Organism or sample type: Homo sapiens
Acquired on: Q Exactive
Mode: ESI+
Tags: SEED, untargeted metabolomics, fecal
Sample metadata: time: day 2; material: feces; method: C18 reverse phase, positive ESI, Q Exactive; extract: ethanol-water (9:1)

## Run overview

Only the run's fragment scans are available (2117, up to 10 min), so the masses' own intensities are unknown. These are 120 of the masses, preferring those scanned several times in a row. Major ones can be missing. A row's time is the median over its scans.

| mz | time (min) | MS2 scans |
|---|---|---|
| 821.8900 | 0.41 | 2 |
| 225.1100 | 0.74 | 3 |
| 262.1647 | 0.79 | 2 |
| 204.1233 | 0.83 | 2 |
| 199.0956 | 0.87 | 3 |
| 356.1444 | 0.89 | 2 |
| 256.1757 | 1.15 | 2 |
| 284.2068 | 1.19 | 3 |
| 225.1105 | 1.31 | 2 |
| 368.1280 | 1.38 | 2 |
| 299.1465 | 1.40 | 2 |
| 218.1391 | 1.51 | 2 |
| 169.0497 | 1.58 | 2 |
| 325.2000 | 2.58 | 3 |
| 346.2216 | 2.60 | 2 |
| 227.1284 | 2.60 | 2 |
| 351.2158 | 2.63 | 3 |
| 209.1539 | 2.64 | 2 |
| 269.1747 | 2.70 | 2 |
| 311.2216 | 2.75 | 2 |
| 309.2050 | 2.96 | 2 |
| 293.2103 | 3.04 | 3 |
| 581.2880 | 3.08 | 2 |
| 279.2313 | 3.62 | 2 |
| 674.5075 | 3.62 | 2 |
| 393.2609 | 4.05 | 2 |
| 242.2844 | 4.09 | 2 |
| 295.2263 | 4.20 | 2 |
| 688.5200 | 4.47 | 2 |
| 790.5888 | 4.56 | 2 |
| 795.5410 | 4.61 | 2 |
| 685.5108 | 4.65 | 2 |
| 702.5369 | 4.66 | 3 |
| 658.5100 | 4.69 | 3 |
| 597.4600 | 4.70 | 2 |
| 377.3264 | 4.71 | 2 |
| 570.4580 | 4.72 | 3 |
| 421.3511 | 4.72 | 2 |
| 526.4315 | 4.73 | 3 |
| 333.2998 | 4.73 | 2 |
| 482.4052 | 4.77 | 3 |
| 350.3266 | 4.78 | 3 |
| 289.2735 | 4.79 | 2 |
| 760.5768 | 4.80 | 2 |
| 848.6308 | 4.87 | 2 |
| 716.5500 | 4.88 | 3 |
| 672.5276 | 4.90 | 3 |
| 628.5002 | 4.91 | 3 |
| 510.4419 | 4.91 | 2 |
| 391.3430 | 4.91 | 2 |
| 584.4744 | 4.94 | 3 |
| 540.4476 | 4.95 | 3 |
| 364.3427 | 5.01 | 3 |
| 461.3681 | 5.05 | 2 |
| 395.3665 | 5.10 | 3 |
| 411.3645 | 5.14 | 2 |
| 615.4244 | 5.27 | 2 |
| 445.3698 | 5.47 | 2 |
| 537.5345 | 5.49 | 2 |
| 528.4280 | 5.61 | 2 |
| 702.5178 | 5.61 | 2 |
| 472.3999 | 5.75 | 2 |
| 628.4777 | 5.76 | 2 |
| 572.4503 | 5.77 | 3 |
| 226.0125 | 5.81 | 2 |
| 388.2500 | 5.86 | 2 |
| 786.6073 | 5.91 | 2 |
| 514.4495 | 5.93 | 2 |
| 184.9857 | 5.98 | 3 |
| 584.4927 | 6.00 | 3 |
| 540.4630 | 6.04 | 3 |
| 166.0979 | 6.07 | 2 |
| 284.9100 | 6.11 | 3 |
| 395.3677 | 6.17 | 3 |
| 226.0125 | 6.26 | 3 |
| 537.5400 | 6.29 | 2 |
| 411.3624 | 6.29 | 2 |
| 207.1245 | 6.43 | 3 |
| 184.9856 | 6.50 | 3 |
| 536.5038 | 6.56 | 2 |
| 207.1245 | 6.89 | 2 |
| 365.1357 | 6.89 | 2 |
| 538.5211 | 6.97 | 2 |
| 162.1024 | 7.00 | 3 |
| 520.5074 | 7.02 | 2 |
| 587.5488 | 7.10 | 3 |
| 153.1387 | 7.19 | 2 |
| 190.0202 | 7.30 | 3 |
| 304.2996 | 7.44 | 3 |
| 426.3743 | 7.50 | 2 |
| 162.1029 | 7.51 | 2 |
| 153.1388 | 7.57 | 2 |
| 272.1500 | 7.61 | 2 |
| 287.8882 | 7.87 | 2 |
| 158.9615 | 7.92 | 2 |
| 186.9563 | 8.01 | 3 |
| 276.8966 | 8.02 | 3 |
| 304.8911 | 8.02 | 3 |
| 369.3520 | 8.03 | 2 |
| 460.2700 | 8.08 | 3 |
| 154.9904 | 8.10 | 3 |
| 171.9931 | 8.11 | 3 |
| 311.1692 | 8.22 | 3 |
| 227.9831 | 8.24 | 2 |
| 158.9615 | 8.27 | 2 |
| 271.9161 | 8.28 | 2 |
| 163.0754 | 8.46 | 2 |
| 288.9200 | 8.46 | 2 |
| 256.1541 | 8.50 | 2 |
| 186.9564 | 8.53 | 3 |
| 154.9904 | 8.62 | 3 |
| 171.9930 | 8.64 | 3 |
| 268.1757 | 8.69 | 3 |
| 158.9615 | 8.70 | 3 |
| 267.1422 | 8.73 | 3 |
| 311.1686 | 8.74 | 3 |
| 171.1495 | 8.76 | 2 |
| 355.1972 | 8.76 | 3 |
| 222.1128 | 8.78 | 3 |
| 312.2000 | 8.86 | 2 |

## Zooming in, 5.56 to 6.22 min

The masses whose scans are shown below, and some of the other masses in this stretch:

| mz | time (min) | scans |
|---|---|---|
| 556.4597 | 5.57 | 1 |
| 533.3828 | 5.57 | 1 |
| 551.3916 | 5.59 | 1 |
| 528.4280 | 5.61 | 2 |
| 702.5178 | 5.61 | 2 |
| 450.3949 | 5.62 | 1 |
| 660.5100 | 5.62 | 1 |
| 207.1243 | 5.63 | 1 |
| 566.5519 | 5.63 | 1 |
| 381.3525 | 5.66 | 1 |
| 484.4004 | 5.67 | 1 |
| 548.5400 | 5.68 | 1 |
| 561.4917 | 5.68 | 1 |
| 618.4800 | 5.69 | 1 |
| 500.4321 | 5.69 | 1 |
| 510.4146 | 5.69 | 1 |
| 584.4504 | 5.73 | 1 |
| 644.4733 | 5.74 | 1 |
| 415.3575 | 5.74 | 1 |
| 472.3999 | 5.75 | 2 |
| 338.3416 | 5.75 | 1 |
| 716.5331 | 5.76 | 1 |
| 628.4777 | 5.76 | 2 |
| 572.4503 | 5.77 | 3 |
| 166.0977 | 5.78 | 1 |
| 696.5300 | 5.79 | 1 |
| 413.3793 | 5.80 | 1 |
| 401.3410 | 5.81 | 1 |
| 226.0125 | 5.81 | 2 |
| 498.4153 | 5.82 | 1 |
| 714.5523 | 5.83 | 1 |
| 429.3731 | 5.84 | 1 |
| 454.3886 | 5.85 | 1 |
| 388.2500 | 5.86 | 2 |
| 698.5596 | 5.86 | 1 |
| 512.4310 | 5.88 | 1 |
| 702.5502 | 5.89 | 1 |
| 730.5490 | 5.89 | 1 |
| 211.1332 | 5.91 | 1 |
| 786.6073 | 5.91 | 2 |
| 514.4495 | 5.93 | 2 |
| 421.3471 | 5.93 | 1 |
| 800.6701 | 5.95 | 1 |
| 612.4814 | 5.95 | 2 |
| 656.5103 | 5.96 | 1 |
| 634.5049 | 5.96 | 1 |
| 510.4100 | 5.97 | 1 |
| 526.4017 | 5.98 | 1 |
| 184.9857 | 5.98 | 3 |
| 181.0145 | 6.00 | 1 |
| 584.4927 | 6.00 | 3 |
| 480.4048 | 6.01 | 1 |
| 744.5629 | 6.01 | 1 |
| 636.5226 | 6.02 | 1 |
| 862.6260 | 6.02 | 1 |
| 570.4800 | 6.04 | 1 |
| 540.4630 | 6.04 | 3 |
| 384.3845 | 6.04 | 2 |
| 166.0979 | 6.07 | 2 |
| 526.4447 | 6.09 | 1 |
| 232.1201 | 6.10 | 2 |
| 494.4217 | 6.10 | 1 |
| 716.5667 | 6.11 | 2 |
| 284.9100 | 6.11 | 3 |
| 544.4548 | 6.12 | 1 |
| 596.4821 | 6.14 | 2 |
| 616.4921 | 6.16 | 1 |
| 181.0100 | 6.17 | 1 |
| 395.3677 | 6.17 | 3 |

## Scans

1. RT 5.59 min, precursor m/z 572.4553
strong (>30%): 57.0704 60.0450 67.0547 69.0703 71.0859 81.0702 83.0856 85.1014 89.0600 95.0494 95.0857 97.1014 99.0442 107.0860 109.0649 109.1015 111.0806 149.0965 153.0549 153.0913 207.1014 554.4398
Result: Best ion formula, uncertain: C32H62NO7+. This scan alone may not settle the call. (p = 0.76).
Fragment ions:
57.0704: C4H9+
67.0547: C5H7+
69.0703: C5H9+
71.0859: C5H11+
81.0702: C6H9+
83.0856: C6H11+
85.1014: C6H13+
95.0494: C6H7O+
95.0857: C7H11+
97.1014: C7H13+
99.0442: C5H7O2+
107.0860: C8H11+
109.0649: C7H9O+
109.1015: C8H13+
111.0806: C7H11O+
149.0965: C10H13O+
153.0549: C8H9O3+
153.0913: C9H13O2+
207.1014: C12H15O3+
554.4398: C32H60NO6+

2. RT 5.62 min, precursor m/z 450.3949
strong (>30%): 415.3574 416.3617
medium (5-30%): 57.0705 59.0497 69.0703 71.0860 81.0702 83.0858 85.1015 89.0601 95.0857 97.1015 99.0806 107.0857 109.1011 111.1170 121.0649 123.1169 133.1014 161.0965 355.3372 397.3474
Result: Likely formula C28H48O3 ([M+NH4]+, ion C28H52NO3+). (p = 0.99).
Fragment ions:
57.0705: C4H9+
59.0497: C3H7O+
69.0703: C5H9+
71.0860: C5H11+
81.0702: C6H9+
83.0858: C6H11+
85.1015: C6H13+
95.0857: C7H11+
97.1015: C7H13+
99.0806: C6H11O+
107.0857: C8H11+
109.1011: C8H13+
111.1170: C8H15+
121.0649: C8H9O+
123.1169: C9H15+
133.1014: C10H13+
161.0965: C11H13O+
355.3372: C26H43+
397.3474: C28H45O+
415.3574: C28H47O2+

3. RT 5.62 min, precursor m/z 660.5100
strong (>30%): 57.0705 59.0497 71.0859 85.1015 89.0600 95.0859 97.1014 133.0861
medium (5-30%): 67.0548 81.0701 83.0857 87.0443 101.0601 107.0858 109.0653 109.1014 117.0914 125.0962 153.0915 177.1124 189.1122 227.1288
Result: Small ions: 109.1014 C8H13+, 109.0653 C7H9O+, 107.0858 C8H11+, 97.1014 C7H13+, 95.0859 C7H11+, 89.0600 C4H9O2+, 87.0443 C4H7O2+, 85.1015 C6H13+, 83.0857 C6H11+, 81.0701 C6H9+, 71.0859 C5H11+, 67.0548 C5H7+, 59.0497 C3H7O+, 57.0705 C4H9+.

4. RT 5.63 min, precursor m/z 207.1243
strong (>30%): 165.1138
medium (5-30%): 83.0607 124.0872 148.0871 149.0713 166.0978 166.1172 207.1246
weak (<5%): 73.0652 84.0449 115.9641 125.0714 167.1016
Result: Likely formula C10H14N4O ([M+H]+, ion C10H15N4O+). (p = 0.80).
Fragment ions:
83.0607: C4H7N2+
124.0872: C6H10N3+
148.0871: C8H10N3+
149.0713: C8H9N2O+
165.1138: C8H13N4+
166.0978: C8H12N3O+
207.1246: precursor

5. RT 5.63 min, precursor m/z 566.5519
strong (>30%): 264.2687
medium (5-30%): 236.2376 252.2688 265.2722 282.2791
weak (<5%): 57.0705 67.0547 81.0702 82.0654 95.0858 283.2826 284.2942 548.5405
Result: Fragments are those of a ceramide. Mass fits Cer 18:1;O2/18:0, C36H71NO3, as [M+H]+.
Fragment ions:
82.0654: C5H8N+
236.2376: C16H30N+
252.2688: C17H34N+
264.2687: C18H34N+
282.2791: C18H36NO+

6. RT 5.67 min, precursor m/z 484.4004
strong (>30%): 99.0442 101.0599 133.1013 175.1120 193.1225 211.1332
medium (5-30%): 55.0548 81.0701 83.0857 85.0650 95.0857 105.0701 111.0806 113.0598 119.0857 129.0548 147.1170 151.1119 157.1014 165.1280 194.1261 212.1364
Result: Likely formula C28H50O5 ([M+NH4]+, ion C28H54NO5+). (p = 0.96).
Fragment ions:
55.0548: C4H7+
81.0701: C6H9+
83.0857: C6H11+
85.0650: C5H9O+
95.0857: C7H11+
99.0442: C5H7O2+
101.0599: C5H9O2+
105.0701: C8H9+
111.0806: C7H11O+
113.0598: C6H9O2+
119.0857: C9H11+
129.0548: C6H9O3+
133.1013: C10H13+
147.1170: C11H15+
151.1119: C10H15O+
157.1014: C12H13+
165.1280: C11H17O+
175.1120: C12H15O+
193.1225: C12H17O2+
211.1332: C12H19O3+

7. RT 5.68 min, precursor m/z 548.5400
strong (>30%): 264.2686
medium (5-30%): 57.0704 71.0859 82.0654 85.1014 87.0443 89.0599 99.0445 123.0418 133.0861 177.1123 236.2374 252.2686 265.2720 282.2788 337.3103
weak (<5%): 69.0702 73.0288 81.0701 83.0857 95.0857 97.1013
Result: Comes out with scan 5, and together they fit one molecule, C36H71NO3, as [M+H]+ there and [M+H-H2O]+ here. Cer 18:1;O2/18:0, C36H71NO3, [M+H-H2O]+; ceramide by its class-specific fragments.
Fragment ions:
57.0704: C4H9+
71.0859: C5H11+
82.0654: C5H8N+
83.0857: C6H11+
85.1014: C6H13+
87.0443: C4H7O2+
95.0857: C7H11+
99.0445: C5H7O2+
236.2374: C16H30N+
252.2686: C17H34N+
264.2686: C18H34N+
282.2788: C18H36NO+
337.3103: C22H41O2+

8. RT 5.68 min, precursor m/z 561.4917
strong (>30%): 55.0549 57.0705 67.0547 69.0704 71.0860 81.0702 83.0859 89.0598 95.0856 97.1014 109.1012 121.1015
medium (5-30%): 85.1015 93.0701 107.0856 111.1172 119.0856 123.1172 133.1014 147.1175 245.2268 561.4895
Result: The ion is C36H65O4+. (p = 1.00).
Fragment ions:
55.0549: C4H7+
57.0705: C4H9+
67.0547: C5H7+
69.0704: C5H9+
71.0860: C5H11+
81.0702: C6H9+
83.0859: C6H11+
85.1015: C6H13+
93.0701: C7H9+
95.0856: C7H11+
97.1014: C7H13+
107.0856: C8H11+
109.1012: C8H13+
111.1172: C8H15+
119.0856: C9H11+
121.1015: C9H13+
123.1172: C9H15+
133.1014: C10H13+
147.1175: C11H15+
245.2268: C18H29+
561.4895: precursor

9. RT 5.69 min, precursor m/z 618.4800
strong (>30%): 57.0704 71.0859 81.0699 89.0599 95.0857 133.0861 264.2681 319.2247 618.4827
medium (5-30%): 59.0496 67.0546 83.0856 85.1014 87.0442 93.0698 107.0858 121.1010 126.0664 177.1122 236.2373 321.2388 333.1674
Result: Small ions: 121.1010 C9H13+, 107.0858 C8H11+, 95.0857 C7H11+, 93.0698 C7H9+, 89.0599 C4H9O2+, 87.0442 C4H7O2+, 85.1014 C6H13+, 83.0856 C6H11+, 81.0699 C6H9+, 71.0859 C5H11+, 67.0546 C5H7+, 59.0496 C3H7O+, 57.0704 C4H9+.

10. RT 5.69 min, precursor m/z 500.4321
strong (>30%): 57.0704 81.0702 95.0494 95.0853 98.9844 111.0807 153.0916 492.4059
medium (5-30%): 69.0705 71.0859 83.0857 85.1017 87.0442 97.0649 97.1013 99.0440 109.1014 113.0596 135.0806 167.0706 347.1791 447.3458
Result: C29H58NO5+ fits the precursor's mass; [M+H]+ of C29H57NO5. Structure not assigned.
Fragment ions:
57.0704: C4H9+
69.0705: C5H9+
71.0859: C5H11+
81.0702: C6H9+
83.0857: C6H11+
85.1017: C6H13+
87.0442: C4H7O2+
95.0494: C6H7O+
95.0853: C7H11+
97.0649: C6H9O+
97.1013: C7H13+
99.0440: C5H7O2+
109.1014: C8H13+
111.0807: C7H11O+
113.0596: C6H9O2+
135.0806: C9H11O+
153.0916: C9H13O2+
167.0706: C9H11O3+

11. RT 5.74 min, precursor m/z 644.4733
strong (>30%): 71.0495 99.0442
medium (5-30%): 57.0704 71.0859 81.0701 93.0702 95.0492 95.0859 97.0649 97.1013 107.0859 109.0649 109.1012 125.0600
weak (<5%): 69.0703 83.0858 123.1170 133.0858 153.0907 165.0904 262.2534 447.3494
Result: Likely formula C35H62O9 ([M+NH4]+, ion C35H66NO9+). (p = 0.97).
Fragment ions:
57.0704: C4H9+
69.0703: C5H9+
71.0495: C4H7O+
71.0859: C5H11+
81.0701: C6H9+
83.0858: C6H11+
93.0702: C7H9+
95.0492: C6H7O+
95.0859: C7H11+
97.0649: C6H9O+
97.1013: C7H13+
99.0442: C5H7O2+
107.0859: C8H11+
109.0649: C7H9O+
109.1012: C8H13+
123.1170: C9H15+
125.0600: C7H9O2+
153.0907: C9H13O2+
262.2534: C18H32N+

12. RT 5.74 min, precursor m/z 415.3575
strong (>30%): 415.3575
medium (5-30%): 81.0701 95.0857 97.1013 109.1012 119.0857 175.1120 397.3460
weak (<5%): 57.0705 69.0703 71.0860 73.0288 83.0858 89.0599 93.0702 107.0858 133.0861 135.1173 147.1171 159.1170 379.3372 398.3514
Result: Likely formula C28H46O2 ([M+H]+, ion C28H47O2+). (p = 0.83).
Possible structures for C28H46O2 [M+H]+ (probability):
7-Ketocampesterol, CC(C)C(C)CCC(C)C1CCC2C3C(=O)C=C4CC(O)CCC4(C)C3CCC12C: 12%
CC(C)C(C)CCC(C)C1CCC2C3C(C=O)=C4CC(O)CCC4(C)C3CCC12C: 10%
5a-Campestan-3,6-dion, CC(C)C(C)CCC(C)C1CCC2C3CC(=O)C4CC(=O)CCC4(C)C3CCC12C: 4%
CCC(CCCC1CCC2C3C(=O)C=C4CC(O)CCC4(C)C3CCC12C)C(C)C: 4%
CC(CCCC(C)(C)C)C1CCC2C3C(=O)C=C4CC(O)CCC4(C)C3CCC12C: 3%
not listed: 67%
Fragment ions:
57.0705: C4H9+
69.0703: C5H9+
71.0860: C5H11+
73.0288: C3H5O2+
81.0701: C6H9+
83.0858: C6H11+
93.0702: C7H9+
95.0857: C7H11+
97.1013: C7H13+
107.0858: C8H11+
109.1012: C8H13+
119.0857: C9H11+
135.1173: C10H15+
147.1171: C11H15+
159.1170: C12H15+
175.1120: C12H15O+
379.3372: C28H43+
397.3460: C28H45O+
415.3575: precursor

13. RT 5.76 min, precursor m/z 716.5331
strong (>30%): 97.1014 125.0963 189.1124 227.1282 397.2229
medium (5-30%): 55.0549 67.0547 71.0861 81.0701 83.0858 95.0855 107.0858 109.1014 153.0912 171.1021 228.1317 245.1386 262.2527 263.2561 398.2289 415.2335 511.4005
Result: The ion is C39H74NO10+. (p = 0.99).
Fragment ions:
55.0549: C4H7+
67.0547: C5H7+
71.0861: C5H11+
81.0701: C6H9+
83.0858: C6H11+
95.0855: C7H11+
97.1014: C7H13+
107.0858: C8H11+
109.1014: C8H13+
125.0963: C8H13O+
153.0912: C9H13O2+
171.1021: C9H15O3+
189.1124: C9H17O4+
227.1282: C12H19O4+
245.1386: C12H21O5+
262.2527: C18H32N+
415.2335: C21H35O8+
511.4005: C30H55O6+

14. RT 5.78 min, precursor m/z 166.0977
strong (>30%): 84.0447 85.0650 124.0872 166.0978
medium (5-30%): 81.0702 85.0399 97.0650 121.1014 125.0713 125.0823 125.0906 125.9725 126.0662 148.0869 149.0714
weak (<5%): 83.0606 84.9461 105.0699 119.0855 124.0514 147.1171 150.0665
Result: Likely formula C8H11N3O ([M+H]+, ion C8H12N3O+). (p = 0.92).
Possible structures for C8H11N3O [M+H]+ (probability):
1-(4,6-dimethyl-1,3,5-triazin-2-yl)propan-2-one, CC(=O)Cc1nc(C)nc(C)n1: 7%
CC(=O)Nc1cnc(C)nc1C (in silico): 6%
N-(2,6-dimethylpyrimidin-4-yl)acetamide, CC(=O)Nc1cc(C)nc(C)n1 (in silico): 3%
not listed: 84%
Fragment ions:
81.0702: C6H9+
84.0447: C4H6NO+
85.0399: C3H5N2O+
85.0650: C5H9O+
97.0650: C6H9O+
124.0872: C6H10N3+
125.0713: C6H9N2O+
126.0662: C5H8N3O+
148.0869: C8H10N3+
149.0714: C8H9N2O+
166.0978: precursor

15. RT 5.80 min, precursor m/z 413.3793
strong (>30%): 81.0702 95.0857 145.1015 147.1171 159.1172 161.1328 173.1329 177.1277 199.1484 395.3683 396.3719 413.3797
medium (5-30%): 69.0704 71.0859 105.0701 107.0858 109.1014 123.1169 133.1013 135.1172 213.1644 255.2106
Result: The ion is C29H49O+. (p = 1.00). Class: Steroids and steroid derivatives.
Fragment ions:
69.0704: C5H9+
71.0859: C5H11+
81.0702: C6H9+
95.0857: C7H11+
105.0701: C8H9+
107.0858: C8H11+
109.1014: C8H13+
123.1169: C9H15+
133.1013: C10H13+
135.1172: C10H15+
145.1015: C11H13+
147.1171: C11H15+
159.1172: C12H15+
161.1328: C12H17+
173.1329: C13H17+
177.1277: C12H17O+
199.1484: C15H19+
213.1644: C16H21+
255.2106: C19H27+
395.3683: C29H47+
413.3797: precursor

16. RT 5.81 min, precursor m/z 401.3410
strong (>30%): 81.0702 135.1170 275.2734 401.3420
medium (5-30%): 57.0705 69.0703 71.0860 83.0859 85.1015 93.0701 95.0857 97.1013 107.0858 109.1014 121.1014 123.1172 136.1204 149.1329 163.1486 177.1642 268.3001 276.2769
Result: The ion is C27H45O2+. (p = 1.00).
Fragment ions:
57.0705: C4H9+
69.0703: C5H9+
71.0860: C5H11+
81.0702: C6H9+
83.0859: C6H11+
85.1015: C6H13+
93.0701: C7H9+
95.0857: C7H11+
97.1013: C7H13+
107.0858: C8H11+
109.1014: C8H13+
121.1014: C9H13+
123.1172: C9H15+
135.1170: C10H15+
149.1329: C11H17+
163.1486: C12H19+
177.1642: C13H21+
275.2734: C20H35+
401.3420: precursor

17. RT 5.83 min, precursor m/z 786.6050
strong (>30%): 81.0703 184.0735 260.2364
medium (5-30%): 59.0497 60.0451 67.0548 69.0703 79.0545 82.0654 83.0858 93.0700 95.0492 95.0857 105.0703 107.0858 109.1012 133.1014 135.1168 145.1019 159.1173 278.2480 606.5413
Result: PC 36:2, C44H84NO8P, [M+H]+; phosphatidylcholine by its class-specific fragments. Only the total of carbons and double bonds is known.
Fragment ions:
59.0497: C3H7O+
60.0451: C2H6NO+
67.0548: C5H7+
69.0703: C5H9+
79.0545: C6H7+
81.0703: C6H9+
82.0654: C5H8N+
83.0858: C6H11+
93.0700: C7H9+
95.0492: C6H7O+
95.0857: C7H11+
105.0703: C8H9+
107.0858: C8H11+
109.1012: C8H13+
133.1014: C10H13+
135.1168: C10H15+
145.1019: C11H13+
159.1173: C12H15+
184.0735: C5H15NO4P+
260.2364: C18H30N+
278.2480: C18H32NO+

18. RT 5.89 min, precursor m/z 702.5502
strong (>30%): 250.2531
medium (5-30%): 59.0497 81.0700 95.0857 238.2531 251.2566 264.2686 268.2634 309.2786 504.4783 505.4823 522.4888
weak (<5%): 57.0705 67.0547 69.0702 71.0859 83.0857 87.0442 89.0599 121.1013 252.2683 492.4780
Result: [M+H]+ of HexCer 33:1;O3, C39H75NO9. (p = 0.93).
Fragment ions:
59.0497: C3H7O+
67.0547: C5H7+
71.0859: C5H11+
81.0700: C6H9+
87.0442: C4H7O2+
95.0857: C7H11+
238.2531: C16H32N+
250.2531: C17H32N+
252.2683: C17H34N+
264.2686: C18H34N+
268.2634: C17H34NO+
309.2786: C20H37O2+
504.4783: C33H62NO2+
522.4888: C33H64NO3+

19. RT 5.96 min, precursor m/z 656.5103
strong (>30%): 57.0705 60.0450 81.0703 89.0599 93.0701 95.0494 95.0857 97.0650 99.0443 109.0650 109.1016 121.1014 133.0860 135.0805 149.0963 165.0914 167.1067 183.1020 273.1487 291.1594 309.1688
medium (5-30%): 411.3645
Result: The ion is C37H70NO8+. (p = 0.97).
Fragment ions:
57.0705: C4H9+
81.0703: C6H9+
93.0701: C7H9+
95.0494: C6H7O+
95.0857: C7H11+
97.0650: C6H9O+
99.0443: C5H7O2+
109.0650: C7H9O+
109.1016: C8H13+
121.1014: C9H13+
135.0805: C9H11O+
149.0963: C10H13O+
165.0914: C10H13O2+
167.1067: C10H15O2+
183.1020: C10H15O3+
273.1487: C17H21O3+
291.1594: C17H23O4+
309.1688: C17H25O5+

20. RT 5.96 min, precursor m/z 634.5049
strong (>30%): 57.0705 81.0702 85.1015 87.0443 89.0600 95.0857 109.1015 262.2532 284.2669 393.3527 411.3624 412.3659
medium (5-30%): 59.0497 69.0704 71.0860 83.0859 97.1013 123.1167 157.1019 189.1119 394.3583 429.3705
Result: Best ion formula, uncertain: C38H68NO6+. (p = 0.63).
Fragment ions:
57.0705: C4H9+
59.0497: C3H7O+
69.0704: C5H9+
71.0860: C5H11+
81.0702: C6H9+
83.0859: C6H11+
85.1015: C6H13+
87.0443: C4H7O2+
95.0857: C7H11+
97.1013: C7H13+
109.1015: C8H13+
123.1167: C9H15+
157.1019: C12H13+
189.1119: C9H17O4+
262.2532: C18H32N+
411.3624: C29H47O+
429.3705: C29H49O2+

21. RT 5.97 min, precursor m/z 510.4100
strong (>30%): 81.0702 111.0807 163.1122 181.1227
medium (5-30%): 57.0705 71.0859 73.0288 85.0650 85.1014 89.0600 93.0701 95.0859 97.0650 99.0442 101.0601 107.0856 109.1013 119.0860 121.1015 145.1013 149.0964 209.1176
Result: Small ions: 145.1013 C11H13+, 121.1015 C9H13+, 119.0860 C9H11+, 109.1013 C8H13+, 107.0856 C8H11+, 95.0859 C7H11+, 93.0701 C7H9+, 89.0600 C4H9O2+, 85.1014 C6H13+, 81.0702 C6H9+, 73.0288 C3H5O2+, 71.0859 C5H11+, 57.0705 C4H9+.

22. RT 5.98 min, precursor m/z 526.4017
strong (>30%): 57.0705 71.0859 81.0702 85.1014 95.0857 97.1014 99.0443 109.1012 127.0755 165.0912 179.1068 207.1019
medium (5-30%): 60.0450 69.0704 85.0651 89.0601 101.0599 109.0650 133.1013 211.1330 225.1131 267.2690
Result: Small ions: 133.1013 C10H13+, 109.1012 C8H13+, 97.1014 C7H13+, 95.0857 C7H11+, 89.0601 C4H9O2+, 85.1014 C6H13+, 81.0702 C6H9+, 71.0859 C5H11+, 69.0704 C5H9+, 60.0450 C2H6NO+, 57.0705 C4H9+.

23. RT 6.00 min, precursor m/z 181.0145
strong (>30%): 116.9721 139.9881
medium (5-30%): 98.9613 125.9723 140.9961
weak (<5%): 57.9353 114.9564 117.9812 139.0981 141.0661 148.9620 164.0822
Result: Likely inorganic or metal-containing ion. (p = 0.80)

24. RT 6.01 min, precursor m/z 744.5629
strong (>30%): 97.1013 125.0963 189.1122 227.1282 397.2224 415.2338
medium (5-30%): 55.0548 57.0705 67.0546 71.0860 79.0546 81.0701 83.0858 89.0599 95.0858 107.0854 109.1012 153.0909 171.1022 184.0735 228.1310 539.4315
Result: Best ion formula, uncertain: C41H78NO10+.
Fragment ions:
55.0548: C4H7+
57.0705: C4H9+
67.0546: C5H7+
71.0860: C5H11+
79.0546: C6H7+
81.0701: C6H9+
83.0858: C6H11+
95.0858: C7H11+
97.1013: C7H13+
107.0854: C8H11+
109.1012: C8H13+
125.0963: C8H13O+
153.0909: C9H13O2+
171.1022: C9H15O3+
189.1122: C9H17O4+
227.1282: C12H19O4+
397.2224: C21H33O7+
415.2338: C21H35O8+
539.4315: C32H59O6+

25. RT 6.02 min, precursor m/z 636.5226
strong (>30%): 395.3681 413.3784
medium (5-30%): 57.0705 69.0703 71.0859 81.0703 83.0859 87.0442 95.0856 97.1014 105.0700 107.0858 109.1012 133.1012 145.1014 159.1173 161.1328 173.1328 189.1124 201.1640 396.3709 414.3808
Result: Best ion formula, uncertain: C38H70NO6+. (p = 0.81).
Fragment ions:
57.0705: C4H9+
69.0703: C5H9+
71.0859: C5H11+
81.0703: C6H9+
83.0859: C6H11+
87.0442: C4H7O2+
95.0856: C7H11+
97.1014: C7H13+
105.0700: C8H9+
107.0858: C8H11+
109.1012: C8H13+
133.1012: C10H13+
145.1014: C11H13+
159.1173: C12H15+
161.1328: C12H17+
173.1328: C13H17+
189.1124: C9H17O4+
201.1640: C15H21+
413.3784: C29H49O+

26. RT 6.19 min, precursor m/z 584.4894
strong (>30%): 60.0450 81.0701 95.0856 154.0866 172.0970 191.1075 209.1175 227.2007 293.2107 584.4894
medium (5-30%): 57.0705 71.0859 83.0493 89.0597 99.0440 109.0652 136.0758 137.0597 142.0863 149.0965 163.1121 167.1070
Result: Best ion formula, uncertain: C34H66NO6+. Another ion of the same compound would help confirm this. (p = 0.86).
Fragment ions:
57.0705: C4H9+
60.0450: C2H6NO+
71.0859: C5H11+
81.0701: C6H9+
83.0493: C5H7O+
95.0856: C7H11+
99.0440: C5H7O2+
109.0652: C7H9O+
136.0758: C8H10NO+
137.0597: C8H9O2+
142.0863: C7H12NO2+
149.0965: C10H13O+
154.0866: C8H12NO2+
163.1121: C11H15O+
167.1070: C10H15O2+
172.0970: C8H14NO3+
191.1075: C12H15O2+
209.1175: C12H17O3+
227.2007: C14H27O2+
293.2107: C18H29O3+
584.4894: precursor

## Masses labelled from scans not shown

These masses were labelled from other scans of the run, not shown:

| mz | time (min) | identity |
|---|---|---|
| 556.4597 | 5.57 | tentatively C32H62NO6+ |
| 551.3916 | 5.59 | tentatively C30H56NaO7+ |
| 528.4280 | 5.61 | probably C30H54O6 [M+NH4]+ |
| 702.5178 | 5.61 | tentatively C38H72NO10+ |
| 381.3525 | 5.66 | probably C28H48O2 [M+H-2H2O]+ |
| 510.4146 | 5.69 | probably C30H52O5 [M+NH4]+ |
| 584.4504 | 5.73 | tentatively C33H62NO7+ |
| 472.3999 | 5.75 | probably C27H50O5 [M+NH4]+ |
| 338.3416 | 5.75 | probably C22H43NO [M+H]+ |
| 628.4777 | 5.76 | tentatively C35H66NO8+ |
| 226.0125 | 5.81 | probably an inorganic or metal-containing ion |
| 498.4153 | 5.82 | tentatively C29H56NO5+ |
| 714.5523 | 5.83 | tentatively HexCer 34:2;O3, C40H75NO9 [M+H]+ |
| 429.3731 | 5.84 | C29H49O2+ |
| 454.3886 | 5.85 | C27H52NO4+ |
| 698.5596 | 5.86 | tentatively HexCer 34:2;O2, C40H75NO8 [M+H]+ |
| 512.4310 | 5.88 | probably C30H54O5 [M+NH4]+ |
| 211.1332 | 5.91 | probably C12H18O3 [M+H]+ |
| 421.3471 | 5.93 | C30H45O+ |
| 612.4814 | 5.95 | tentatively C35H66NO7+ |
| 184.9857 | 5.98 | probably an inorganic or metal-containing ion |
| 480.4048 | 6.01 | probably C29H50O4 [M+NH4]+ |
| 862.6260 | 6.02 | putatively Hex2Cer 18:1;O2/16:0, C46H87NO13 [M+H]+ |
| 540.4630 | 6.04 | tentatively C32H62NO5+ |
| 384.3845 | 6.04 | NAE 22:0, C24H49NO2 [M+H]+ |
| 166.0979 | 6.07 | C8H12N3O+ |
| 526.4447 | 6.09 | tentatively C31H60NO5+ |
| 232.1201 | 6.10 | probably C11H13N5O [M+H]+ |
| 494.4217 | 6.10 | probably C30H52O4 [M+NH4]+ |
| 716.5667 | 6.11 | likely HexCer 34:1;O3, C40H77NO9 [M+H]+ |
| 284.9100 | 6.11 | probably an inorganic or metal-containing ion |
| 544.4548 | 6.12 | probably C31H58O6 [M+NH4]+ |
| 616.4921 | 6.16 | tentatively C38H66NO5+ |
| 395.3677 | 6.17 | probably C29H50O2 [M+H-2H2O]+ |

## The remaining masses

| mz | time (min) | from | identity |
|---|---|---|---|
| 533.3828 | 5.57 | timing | probably [M+Na]+ of the molecule that gives 528.4280 (C30H54O6) |
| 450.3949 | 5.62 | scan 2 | probably C28H48O3 [M+NH4]+ |
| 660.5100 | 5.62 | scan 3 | unknown |
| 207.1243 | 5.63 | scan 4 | probably C10H14N4O [M+H]+ |
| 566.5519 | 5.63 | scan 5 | Cer 18:1;O2/18:0, C36H71NO3 [M+H]+ |
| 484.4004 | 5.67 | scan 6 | probably C28H50O5 [M+NH4]+ |
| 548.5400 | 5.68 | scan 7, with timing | probably [M+H-H2O]+ of the molecule that gives 566.5519 (Cer 18:1;O2/18:0) |
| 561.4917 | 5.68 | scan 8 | C36H65O4+ |
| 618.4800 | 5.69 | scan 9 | unknown |
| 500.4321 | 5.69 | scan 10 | probably C29H57NO5 [M+H]+ |
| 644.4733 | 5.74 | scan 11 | probably C35H62O9 [M+NH4]+ |
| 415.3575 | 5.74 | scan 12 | probably C28H46O2 [M+H]+ |
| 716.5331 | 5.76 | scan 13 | C39H74NO10+ |
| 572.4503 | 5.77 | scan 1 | tentatively C32H62NO7+ |
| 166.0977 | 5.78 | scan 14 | probably C8H11N3O [M+H]+ |
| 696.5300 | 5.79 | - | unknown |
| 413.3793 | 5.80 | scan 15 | C29H49O+ |
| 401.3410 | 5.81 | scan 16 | C27H45O2+ |
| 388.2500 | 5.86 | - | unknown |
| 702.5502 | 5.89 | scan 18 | HexCer 33:1;O3, C39H75NO9 [M+H]+ |
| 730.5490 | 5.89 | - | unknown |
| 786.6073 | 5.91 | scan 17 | PC 36:2, C44H84NO8P [M+H]+ |
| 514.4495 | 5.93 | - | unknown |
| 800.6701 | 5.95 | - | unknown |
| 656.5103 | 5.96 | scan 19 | C37H70NO8+ |
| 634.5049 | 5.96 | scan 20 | tentatively C38H68NO6+ |
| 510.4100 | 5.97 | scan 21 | unknown |
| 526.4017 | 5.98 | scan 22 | unknown |
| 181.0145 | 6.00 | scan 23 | probably an inorganic or metal-containing ion |
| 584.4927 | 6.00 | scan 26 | tentatively C34H66NO6+ |
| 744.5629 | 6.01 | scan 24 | tentatively C41H78NO10+ |
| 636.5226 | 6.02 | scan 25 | tentatively C38H70NO6+ |
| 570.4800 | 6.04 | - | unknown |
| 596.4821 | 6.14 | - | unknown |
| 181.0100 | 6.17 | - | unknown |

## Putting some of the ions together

- At 5.61 min, 2 masses probably come from one molecule, C30H54O6: 528.4280 [M+NH4]+ and 533.3828 [M+Na]+.
- At 5.63 min, 2 masses probably come from one molecule, Cer 18:1;O2/18:0 (C36H71NO3): 566.5519 [M+H]+ and 548.5400 [M+H-H2O]+.